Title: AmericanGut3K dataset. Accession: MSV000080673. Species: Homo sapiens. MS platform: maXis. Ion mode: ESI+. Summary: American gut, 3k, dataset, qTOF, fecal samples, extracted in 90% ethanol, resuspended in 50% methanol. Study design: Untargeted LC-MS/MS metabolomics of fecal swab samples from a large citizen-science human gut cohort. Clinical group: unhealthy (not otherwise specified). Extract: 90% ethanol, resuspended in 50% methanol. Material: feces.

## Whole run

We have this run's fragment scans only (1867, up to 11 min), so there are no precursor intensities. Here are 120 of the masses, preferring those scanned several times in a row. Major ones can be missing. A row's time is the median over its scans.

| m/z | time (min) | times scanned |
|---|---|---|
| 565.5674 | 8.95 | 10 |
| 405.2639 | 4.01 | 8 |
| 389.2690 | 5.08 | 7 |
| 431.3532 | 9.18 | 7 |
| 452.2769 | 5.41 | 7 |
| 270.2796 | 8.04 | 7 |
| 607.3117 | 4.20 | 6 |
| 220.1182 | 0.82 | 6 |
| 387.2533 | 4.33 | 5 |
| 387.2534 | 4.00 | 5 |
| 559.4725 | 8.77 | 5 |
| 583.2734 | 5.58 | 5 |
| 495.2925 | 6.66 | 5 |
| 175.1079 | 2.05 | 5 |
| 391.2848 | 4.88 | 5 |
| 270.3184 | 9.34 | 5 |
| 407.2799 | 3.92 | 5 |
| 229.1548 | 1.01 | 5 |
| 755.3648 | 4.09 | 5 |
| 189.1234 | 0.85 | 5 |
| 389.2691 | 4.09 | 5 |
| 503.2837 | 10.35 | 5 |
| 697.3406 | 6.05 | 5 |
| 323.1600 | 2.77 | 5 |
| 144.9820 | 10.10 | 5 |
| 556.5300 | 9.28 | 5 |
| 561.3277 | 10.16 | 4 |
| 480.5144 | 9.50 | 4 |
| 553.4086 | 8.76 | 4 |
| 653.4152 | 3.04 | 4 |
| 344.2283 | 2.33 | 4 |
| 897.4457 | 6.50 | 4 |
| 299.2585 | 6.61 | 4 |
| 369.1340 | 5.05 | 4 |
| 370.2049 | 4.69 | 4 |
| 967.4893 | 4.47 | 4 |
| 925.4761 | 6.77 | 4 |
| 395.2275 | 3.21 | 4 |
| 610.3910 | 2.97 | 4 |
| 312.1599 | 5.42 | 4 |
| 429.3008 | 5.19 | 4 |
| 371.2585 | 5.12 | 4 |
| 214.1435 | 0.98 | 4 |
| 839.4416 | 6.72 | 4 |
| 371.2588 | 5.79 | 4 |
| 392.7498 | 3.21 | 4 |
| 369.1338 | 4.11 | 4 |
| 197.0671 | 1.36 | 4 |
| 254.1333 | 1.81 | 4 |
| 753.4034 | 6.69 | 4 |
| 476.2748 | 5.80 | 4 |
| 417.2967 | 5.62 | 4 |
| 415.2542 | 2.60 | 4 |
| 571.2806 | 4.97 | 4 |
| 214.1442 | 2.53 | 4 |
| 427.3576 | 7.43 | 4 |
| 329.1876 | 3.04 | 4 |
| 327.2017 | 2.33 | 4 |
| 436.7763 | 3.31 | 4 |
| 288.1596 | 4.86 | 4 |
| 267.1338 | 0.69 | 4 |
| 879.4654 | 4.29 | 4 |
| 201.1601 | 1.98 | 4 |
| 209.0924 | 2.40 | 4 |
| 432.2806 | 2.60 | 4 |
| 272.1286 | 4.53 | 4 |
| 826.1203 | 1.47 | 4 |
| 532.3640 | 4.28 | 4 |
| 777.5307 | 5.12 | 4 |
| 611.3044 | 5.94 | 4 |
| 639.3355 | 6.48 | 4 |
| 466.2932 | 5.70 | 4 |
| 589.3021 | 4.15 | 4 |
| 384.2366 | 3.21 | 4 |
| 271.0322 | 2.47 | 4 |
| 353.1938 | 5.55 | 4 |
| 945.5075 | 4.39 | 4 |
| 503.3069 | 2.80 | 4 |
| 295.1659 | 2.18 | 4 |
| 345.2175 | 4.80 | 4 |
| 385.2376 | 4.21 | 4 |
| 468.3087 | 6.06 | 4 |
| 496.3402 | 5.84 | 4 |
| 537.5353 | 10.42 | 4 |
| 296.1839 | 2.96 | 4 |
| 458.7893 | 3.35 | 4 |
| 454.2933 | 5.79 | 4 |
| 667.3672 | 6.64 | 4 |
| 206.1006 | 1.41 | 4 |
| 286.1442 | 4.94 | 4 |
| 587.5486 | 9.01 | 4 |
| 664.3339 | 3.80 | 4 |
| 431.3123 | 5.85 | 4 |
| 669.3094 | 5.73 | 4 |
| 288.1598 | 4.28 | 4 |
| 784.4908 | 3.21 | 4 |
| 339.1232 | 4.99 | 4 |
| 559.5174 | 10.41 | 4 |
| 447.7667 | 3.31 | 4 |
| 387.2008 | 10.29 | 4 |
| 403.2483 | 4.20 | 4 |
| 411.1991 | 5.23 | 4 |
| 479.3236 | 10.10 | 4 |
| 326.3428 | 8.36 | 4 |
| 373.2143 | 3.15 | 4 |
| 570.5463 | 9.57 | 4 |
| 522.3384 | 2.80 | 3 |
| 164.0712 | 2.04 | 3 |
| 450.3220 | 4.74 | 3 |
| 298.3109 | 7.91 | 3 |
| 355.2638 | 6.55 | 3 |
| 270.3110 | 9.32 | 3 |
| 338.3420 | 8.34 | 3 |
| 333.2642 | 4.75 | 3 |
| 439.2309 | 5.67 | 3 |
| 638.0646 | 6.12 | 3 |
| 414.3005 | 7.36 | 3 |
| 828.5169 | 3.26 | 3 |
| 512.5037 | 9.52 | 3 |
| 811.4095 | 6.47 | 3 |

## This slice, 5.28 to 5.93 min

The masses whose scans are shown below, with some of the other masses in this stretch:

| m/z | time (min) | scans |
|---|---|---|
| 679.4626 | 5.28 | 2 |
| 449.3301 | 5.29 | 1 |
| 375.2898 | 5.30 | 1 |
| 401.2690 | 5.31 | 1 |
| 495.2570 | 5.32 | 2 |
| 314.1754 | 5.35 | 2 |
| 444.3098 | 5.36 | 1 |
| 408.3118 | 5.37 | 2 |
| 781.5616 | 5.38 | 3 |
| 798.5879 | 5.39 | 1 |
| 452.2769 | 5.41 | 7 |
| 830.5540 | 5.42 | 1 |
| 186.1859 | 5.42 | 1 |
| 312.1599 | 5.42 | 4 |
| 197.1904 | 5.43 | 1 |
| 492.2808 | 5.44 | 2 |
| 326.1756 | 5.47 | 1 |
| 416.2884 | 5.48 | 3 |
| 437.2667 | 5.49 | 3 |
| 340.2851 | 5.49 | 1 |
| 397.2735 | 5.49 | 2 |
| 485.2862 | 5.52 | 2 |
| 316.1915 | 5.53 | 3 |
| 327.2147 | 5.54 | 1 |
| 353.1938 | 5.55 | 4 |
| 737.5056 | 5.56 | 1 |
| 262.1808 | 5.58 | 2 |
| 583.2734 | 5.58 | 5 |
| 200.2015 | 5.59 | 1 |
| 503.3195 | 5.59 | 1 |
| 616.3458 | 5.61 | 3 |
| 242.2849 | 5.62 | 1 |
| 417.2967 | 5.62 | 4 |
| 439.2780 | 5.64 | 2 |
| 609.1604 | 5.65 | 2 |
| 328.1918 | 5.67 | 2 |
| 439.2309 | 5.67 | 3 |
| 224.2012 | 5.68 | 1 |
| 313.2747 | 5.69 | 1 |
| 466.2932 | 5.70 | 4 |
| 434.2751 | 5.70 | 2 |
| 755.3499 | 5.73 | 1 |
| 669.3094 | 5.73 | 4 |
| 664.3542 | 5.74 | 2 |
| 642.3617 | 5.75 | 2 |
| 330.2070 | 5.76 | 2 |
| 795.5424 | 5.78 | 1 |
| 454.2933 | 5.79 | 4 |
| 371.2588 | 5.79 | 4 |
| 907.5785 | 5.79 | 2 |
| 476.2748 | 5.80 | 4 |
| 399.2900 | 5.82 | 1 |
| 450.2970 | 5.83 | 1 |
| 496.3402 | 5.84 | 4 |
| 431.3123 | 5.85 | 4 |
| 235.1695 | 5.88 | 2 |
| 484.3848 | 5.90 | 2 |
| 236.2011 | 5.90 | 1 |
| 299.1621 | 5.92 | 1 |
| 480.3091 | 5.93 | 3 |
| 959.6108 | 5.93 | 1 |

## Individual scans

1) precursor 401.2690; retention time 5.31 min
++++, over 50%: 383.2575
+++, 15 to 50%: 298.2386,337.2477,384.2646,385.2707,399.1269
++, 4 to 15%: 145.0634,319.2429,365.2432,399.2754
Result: C25H37O4+; most likely C25H36O4 as [M+H]+. No structure assigned.

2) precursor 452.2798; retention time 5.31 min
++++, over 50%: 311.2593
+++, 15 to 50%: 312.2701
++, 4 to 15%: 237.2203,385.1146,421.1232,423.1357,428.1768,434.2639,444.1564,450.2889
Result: Best ion formula, uncertain: C28H38NO4+.

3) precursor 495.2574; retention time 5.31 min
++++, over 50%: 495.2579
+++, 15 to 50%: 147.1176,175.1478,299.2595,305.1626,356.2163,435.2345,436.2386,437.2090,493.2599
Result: Best ion formula, uncertain: C24H40NaO9+. This scan alone may not settle the call.

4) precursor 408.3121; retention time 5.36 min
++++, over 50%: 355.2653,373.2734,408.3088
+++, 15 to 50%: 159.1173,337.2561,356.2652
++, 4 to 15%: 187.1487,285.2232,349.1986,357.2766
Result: Ion formula C24H42NO4+; adduct and structure open. This scan alone may not settle the call.

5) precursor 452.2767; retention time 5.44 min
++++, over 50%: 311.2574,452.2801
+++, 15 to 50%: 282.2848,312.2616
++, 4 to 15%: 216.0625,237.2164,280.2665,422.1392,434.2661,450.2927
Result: LPE 16:1, C21H42NO7P, [M+H]+; lysophosphatidylethanolamine by its class-specific fragments.
Peak formulas, by exact mass:
452.2801: C21H43NO7P+ (precursor)
434.2661: C21H41NO6P+ (loss of H2O)
311.2574: C19H35O3+
216.0625: C5H15NO6P+

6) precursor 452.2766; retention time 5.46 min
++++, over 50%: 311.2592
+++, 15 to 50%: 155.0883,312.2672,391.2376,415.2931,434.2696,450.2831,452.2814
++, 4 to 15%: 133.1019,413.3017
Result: lysophosphatidylethanolamine; LPE 16:1; C21H42NO7P; [M+H]+. Double-bond position and branching are not determined.
Peak formulas, by exact mass:
452.2814: C21H43NO7P+ (precursor)
133.1019: C10H13+

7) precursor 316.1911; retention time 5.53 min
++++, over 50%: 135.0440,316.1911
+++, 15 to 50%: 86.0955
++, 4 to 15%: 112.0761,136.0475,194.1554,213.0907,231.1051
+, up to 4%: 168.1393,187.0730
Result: Tentatively piperettine, O=C(CCCCC=Cc1ccc2c(c1)OCO2)N1CCCCC1 or a related isomer (C19H25NO3, [M+H]+). This scan alone may not settle the call.
Peak formulas, by exact mass:
316.1911: C19H26NO3+ (precursor)
213.0907: C14H13O2+
135.0440: C8H7O2+
112.0761: C6H10NO+
86.0955: C5H12N+
Ranked candidates for C19H25NO3 [M+H]+:
0.31 piperettine, O=C(CCCCC=Cc1ccc2c(c1)OCO2)N1CCCCC1
0.69 none of these

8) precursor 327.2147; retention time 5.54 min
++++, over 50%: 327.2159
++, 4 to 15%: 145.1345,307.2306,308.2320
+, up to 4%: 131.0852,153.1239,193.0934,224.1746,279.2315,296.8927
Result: Ion formula C16H32NaO5+; adduct and structure open. Another ion of the same compound would help confirm this.

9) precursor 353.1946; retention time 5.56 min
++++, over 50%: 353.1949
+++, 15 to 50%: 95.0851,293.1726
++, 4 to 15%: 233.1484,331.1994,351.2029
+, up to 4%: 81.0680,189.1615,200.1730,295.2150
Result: Ion formula C17H30NaO6+; adduct and structure open. This scan alone may not settle the call.

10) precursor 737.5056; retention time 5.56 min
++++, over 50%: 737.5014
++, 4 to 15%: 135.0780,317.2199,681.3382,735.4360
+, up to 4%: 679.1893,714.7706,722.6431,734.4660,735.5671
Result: Best ion formula, uncertain: C36H74NaO13+. Another ion of the same compound would help confirm this.

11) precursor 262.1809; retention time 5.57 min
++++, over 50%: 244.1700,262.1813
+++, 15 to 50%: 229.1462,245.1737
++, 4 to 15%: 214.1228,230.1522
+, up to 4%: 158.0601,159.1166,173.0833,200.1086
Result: C16H24NO2+; most likely C16H23NO2 as [M+H]+. No structure assigned.
Peak formulas, by exact mass:
262.1813: C16H24NO2+ (precursor)
244.1700: C16H22NO+ (loss of H2O)
229.1462: C15H19NO+•
214.1228: C14H16NO+

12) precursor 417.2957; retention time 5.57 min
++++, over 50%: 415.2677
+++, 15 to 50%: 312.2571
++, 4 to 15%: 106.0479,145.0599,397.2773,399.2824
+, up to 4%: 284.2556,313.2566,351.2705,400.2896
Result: Best ion formula, uncertain: C21H41N2O6+. This scan alone may not settle the call. Much of the strong signal is not assigned to this ion.

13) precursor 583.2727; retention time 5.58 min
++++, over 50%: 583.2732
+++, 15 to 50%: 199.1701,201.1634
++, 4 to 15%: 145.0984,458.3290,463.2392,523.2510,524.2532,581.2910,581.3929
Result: Best ion formula, uncertain: C27H44NaO12+. This scan alone may not settle the call.

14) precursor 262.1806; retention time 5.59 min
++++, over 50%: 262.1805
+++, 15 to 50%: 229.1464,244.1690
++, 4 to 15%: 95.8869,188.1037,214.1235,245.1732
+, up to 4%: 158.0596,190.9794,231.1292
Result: C16H24NO2+; most likely C16H23NO2 as [M+H]+. No structure assigned. This scan alone may not settle the call.
Peak formulas, by exact mass:
262.1805: C16H24NO2+ (precursor)
244.1690: C16H22NO+ (loss of H2O)
229.1464: C15H19NO+•
214.1235: C14H16NO+

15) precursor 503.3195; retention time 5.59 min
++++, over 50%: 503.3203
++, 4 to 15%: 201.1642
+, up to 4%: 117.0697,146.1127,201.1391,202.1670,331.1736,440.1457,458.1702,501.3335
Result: Fragments with one fitting formula: 117.0697 C9H9+. No confident formula. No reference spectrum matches.

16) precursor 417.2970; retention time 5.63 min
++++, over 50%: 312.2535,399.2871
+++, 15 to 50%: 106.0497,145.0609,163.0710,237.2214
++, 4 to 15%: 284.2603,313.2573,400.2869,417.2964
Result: C21H41N2O6+; most likely C21H40N2O6 as [M+H]+. No structure assigned. Likely class: Carboxylic acids and derivatives.
Peak formulas, by exact mass:
417.2964: C21H41N2O6+ (precursor)
312.2535: C18H34NO3+
237.2214: C16H29O+
163.0710: C5H11N2O4+
145.0609: C5H9N2O3+
106.0497: C3H8NO3+
Ranked candidates for C21H40N2O6 [M+H]+:
0.20 CCCCCCCCCCCCCC(O)CC(=O)NCC(=O)NC(CO)C(=O)O (in silico)
0.04 CC(C)CCCCCCCCCCC(O)CC(=O)NCC(=O)NC(CO)C(=O)O (in silico)
0.76 none of these

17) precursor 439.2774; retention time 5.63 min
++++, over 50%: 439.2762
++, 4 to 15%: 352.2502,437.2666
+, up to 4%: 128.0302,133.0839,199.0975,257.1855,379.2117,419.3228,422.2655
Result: Appears at about the same time as scan 16, and together they fit one molecule, C21H40N2O6, as [M+H]+ there and [M+Na]+ here. So this ion is probably C21H40N2NaO6+.

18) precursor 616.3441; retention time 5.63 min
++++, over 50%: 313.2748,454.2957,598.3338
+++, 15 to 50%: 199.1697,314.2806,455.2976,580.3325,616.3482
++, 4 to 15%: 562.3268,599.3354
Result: Best ion formula, uncertain: C27H55NO12P+. This scan alone may not settle the call.

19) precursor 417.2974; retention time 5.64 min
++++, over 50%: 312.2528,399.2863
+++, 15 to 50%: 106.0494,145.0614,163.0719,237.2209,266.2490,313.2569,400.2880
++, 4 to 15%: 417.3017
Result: C21H41N2O6+; most likely C21H40N2O6 as [M+H]+. No structure assigned.
Peak formulas, by exact mass:
399.2863: C21H39N2O5+ (loss of H2O)
312.2528: C18H34NO3+
237.2209: C16H29O+
163.0719: C5H11N2O4+
145.0614: C5H9N2O3+
106.0494: C3H8NO3+
Ranked candidates for C21H40N2O6 [M+H]+:
0.20 CCCCCCCCCCCCCC(O)CC(=O)NCC(=O)NC(CO)C(=O)O (in silico)
0.04 CC(C)CCCCCCCCCCC(O)CC(=O)NCC(=O)NC(CO)C(=O)O (in silico)
0.76 none of these

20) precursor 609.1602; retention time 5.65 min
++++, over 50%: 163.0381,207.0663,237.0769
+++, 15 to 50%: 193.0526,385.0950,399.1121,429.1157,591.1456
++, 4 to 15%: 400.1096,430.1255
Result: Ion formula C31H29O13+; adduct and structure open. This scan alone may not settle the call.

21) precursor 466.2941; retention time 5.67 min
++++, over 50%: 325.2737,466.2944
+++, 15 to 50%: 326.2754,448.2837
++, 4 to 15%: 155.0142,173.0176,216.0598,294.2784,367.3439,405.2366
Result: Lipid: LPE 17:1 (C22H44NO7P, [M+H]+). Double-bond position and branching are not determined.
Peak formulas, by exact mass:
466.2944: C22H45NO7P+ (precursor)
448.2837: C22H43NO6P+ (loss of H2O)
325.2737: C20H37O3+
294.2784: C19H36NO+

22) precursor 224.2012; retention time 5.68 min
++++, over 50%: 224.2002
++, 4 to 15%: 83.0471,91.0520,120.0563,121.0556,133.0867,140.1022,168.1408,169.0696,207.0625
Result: Best ion formula, uncertain: C14H26NO+.

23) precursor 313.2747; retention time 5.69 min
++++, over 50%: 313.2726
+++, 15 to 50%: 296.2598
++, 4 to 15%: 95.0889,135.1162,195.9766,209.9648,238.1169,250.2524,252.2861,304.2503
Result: Best ion formula, uncertain: C19H37O3+. This scan alone may not settle the call.

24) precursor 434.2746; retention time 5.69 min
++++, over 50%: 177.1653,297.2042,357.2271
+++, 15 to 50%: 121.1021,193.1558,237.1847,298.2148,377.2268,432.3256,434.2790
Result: Best ion formula, uncertain: C21H40NO8+. This scan alone may not settle the call.

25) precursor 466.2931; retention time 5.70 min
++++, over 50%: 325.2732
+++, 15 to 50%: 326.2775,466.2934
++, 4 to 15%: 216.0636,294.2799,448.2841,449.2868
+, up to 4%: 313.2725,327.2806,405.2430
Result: Level 3: LPE 17:1 | C22H44NO7P | [M+H]+. Double-bond position and branching are not determined.
Peak formulas, by exact mass:
466.2934: C22H45NO7P+ (precursor)
325.2732: C20H37O3+
294.2799: C19H36NO+
216.0636: C5H15NO6P+

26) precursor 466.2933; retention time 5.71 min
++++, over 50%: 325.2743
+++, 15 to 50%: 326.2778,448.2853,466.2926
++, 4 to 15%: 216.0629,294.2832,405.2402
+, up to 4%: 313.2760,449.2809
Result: Level 3: LPE 17:1 | C22H44NO7P | [M+H]+. Double-bond position and branching are not determined.
Peak formulas, by exact mass:
466.2926: C22H45NO7P+ (precursor)
405.2402: C20H38O6P+ (loss of C2H7NO)
325.2743: C20H37O3+
216.0629: C5H15NO6P+

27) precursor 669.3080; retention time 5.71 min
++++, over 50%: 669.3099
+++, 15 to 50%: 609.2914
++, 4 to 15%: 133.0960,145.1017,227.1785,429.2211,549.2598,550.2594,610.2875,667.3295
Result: Best ion formula, uncertain: C31H50NaO14+. This scan alone may not settle the call.

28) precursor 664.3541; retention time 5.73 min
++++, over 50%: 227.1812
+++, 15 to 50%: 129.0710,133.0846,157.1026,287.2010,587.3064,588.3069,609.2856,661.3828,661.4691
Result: Best ion formula, uncertain: C31H54NO14+. Another ion of the same compound would help confirm this.

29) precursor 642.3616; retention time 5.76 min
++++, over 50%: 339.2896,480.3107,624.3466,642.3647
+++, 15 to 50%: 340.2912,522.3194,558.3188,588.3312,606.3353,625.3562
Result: Best ion formula, uncertain: C34H53NNaO9+.
Peak formulas, by exact mass:
642.3647: C34H53NNaO9+ (precursor)
625.3562: C34H52NNaO8+•
522.3194: C30H45NNaO5+
480.3107: C30H42NO4+
339.2896: C21H39O3+

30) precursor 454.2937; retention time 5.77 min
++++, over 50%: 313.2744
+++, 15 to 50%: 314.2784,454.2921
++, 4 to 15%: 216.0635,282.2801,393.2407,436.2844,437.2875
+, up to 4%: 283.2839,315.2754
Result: lysophosphatidylethanolamine; LPE 16:0; C21H44NO7P; [M+H]+. Branching and the place of the chain on the backbone are not determined.
Peak formulas, by exact mass:
454.2921: C21H45NO7P+ (precursor)
393.2407: C19H38O6P+ (loss of C2H7NO)
313.2744: C19H37O3+
216.0635: C5H15NO6P+

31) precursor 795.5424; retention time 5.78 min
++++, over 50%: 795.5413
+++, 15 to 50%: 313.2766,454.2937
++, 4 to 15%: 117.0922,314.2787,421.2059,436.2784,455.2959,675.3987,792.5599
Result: Best ion formula, uncertain: C39H80NaO14+. Another ion of the same compound would help confirm this.

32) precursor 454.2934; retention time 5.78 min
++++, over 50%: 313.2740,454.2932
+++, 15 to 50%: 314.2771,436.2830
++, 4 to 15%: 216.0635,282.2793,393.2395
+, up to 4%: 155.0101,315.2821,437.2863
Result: Fragments are those of a lysophosphatidylethanolamine. Mass fits LPE 16:0, C21H44NO7P, as [M+H]+.
Peak formulas, by exact mass:
454.2932: C21H45NO7P+ (precursor)
436.2830: C21H43NO6P+ (loss of H2O)
393.2395: C19H38O6P+ (loss of C2H7NO)
313.2740: C19H37O3+
282.2793: C18H36NO+
216.0635: C5H15NO6P+

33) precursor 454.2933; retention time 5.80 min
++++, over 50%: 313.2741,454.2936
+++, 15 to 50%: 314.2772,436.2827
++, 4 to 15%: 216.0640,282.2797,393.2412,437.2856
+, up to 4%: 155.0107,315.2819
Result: lysophosphatidylethanolamine; LPE 16:0; C21H44NO7P; [M+H]+.
Peak formulas, by exact mass:
454.2936: C21H45NO7P+ (precursor)
436.2827: C21H43NO6P+ (loss of H2O)
393.2412: C19H38O6P+ (loss of C2H7NO)
313.2741: C19H37O3+
282.2797: C18H36NO+
216.0640: C5H15NO6P+

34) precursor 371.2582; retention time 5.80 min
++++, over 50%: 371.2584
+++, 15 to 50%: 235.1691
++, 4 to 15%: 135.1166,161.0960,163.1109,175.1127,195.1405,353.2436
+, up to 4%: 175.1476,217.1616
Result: Ion formula C24H35O3+; adduct and structure open. This scan alone may not settle the call.
Peak formulas, by exact mass:
371.2584: C24H35O3+ (precursor)
235.1691: C15H23O2+
175.1476: C13H19+
163.1109: C11H15O+
161.0960: C11H13O+
135.1166: C10H15+

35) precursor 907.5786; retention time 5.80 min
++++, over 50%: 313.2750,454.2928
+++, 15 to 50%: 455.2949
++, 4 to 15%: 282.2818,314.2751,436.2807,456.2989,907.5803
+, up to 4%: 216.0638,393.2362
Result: Comes out with scan 30, and the two masses fit one molecule, C21H44NO7P, as [M+H]+ there and [2M+H]+ here. So this ion is probably C42H89N2O14P2+.
Peak formulas, by exact mass:
907.5803: C42H89N2O14P2+ (precursor)
454.2928: C21H45NO7P+
436.2807: C21H43NO6P+

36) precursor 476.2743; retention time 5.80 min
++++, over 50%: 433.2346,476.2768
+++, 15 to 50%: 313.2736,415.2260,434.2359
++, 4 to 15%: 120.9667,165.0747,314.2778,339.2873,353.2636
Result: Elutes with scan 30, and the two masses fit one molecule, C21H44NO7P, as [M+H]+ there and [M+Na]+ here. The ion is then C21H44NNaO7P+.

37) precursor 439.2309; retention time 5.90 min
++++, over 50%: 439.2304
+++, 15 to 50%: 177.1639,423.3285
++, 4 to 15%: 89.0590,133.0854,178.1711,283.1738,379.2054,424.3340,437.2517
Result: C21H36NaO8+; most likely C21H36O8 as [M+Na]+. No structure assigned.

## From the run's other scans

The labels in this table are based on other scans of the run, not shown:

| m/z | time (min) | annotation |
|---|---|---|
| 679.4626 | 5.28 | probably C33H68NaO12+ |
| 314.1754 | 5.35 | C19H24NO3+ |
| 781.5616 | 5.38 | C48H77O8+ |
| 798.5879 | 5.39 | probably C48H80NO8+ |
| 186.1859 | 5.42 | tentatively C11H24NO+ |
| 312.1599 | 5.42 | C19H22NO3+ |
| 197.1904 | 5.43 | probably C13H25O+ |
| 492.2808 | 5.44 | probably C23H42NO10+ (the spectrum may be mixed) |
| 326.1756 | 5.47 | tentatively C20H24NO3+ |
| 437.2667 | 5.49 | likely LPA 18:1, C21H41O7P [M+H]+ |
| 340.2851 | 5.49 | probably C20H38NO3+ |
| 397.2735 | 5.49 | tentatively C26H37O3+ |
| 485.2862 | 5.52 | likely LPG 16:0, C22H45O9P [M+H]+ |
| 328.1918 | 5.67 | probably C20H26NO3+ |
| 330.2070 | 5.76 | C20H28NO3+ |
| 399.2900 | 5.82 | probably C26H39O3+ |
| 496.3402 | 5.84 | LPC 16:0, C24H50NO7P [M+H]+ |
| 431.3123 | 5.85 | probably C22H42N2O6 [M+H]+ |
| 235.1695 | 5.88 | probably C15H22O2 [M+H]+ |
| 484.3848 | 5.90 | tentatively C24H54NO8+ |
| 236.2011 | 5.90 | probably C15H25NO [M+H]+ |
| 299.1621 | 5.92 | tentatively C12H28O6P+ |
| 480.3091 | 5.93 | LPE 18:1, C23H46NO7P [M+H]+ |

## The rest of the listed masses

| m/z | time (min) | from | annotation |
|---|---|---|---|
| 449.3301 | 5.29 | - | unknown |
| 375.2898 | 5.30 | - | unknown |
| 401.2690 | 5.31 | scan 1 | probably C25H36O4 [M+H]+ |
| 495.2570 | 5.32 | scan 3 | tentatively C24H40NaO9+ |
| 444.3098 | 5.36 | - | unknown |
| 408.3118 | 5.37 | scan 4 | probably C24H42NO4+ |
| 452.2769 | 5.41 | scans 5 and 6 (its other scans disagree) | LPE 16:1, C21H42NO7P [M+H]+ |
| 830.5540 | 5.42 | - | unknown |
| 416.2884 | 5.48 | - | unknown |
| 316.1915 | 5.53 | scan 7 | tentatively piperettine or an isomer, C19H25NO3 [M+H]+ |
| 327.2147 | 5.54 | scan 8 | probably C16H32NaO5+ |
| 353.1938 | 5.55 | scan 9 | probably C17H30NaO6+ |
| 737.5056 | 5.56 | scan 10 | tentatively C36H74NaO13+ |
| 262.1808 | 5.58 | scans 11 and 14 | probably C16H23NO2 [M+H]+ |
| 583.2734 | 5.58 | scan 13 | tentatively C27H44NaO12+ |
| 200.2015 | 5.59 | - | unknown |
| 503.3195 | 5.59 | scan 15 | unknown |
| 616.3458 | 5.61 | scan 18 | tentatively C27H55NO12P+ |
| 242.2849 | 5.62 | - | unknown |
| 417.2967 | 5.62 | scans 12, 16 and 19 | probably C21H40N2O6 [M+H]+ |
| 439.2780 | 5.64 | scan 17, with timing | probably [M+Na]+ of the molecule that gives 417.2967 (C21H40N2O6) |
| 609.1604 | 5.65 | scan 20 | probably C31H29O13+ |
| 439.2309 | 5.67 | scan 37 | probably C21H36O8 [M+Na]+ |
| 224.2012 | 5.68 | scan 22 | tentatively C14H26NO+ |
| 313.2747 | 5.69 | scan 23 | tentatively C19H37O3+ |
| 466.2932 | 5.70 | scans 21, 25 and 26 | LPE 17:1, C22H44NO7P [M+H]+ |
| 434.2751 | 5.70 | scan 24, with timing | probably [M+NH4]+ of the molecule that gives 439.2309 (C21H36O8) |
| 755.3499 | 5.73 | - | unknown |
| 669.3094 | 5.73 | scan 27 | tentatively C31H50NaO14+ |
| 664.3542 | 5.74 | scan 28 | tentatively C31H54NO14+ |
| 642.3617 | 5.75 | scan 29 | tentatively C34H53NNaO9+ |
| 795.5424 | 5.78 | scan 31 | tentatively C39H80NaO14+ |
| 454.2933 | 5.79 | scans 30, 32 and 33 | LPE 16:0, C21H44NO7P [M+H]+ |
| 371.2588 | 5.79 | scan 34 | probably C24H35O3+ |
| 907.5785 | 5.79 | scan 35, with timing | probably [2M+H]+ of the molecule that gives 454.2933 (LPE 16:0) |
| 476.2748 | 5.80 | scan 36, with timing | probably [M+Na]+ of the molecule that gives 454.2933 (LPE 16:0) |
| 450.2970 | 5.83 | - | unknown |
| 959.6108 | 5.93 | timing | probably [2M+H]+ of the molecule that gives 480.3091 (LPE 18:1) |

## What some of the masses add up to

- At 5.62 min, 2 masses probably come from one molecule, C21H40N2O6: 417.2967 [M+H]+ and 439.2780 [M+Na]+.
- At 5.67 min, 2 masses probably come from one molecule, C21H36O8: 439.2309 [M+Na]+ and 434.2751 [M+NH4]+.
- At 5.79 min, 3 masses probably come from one molecule, LPE 16:0 (C21H44NO7P): 454.2933 [M+H]+, 476.2748 [M+Na]+ and 907.5785 [2M+H]+.
- At 5.93 min, 2 masses probably come from one molecule, LPE 18:1 (C23H46NO7P): 480.3091 [M+H]+ and 959.6108 [2M+H]+.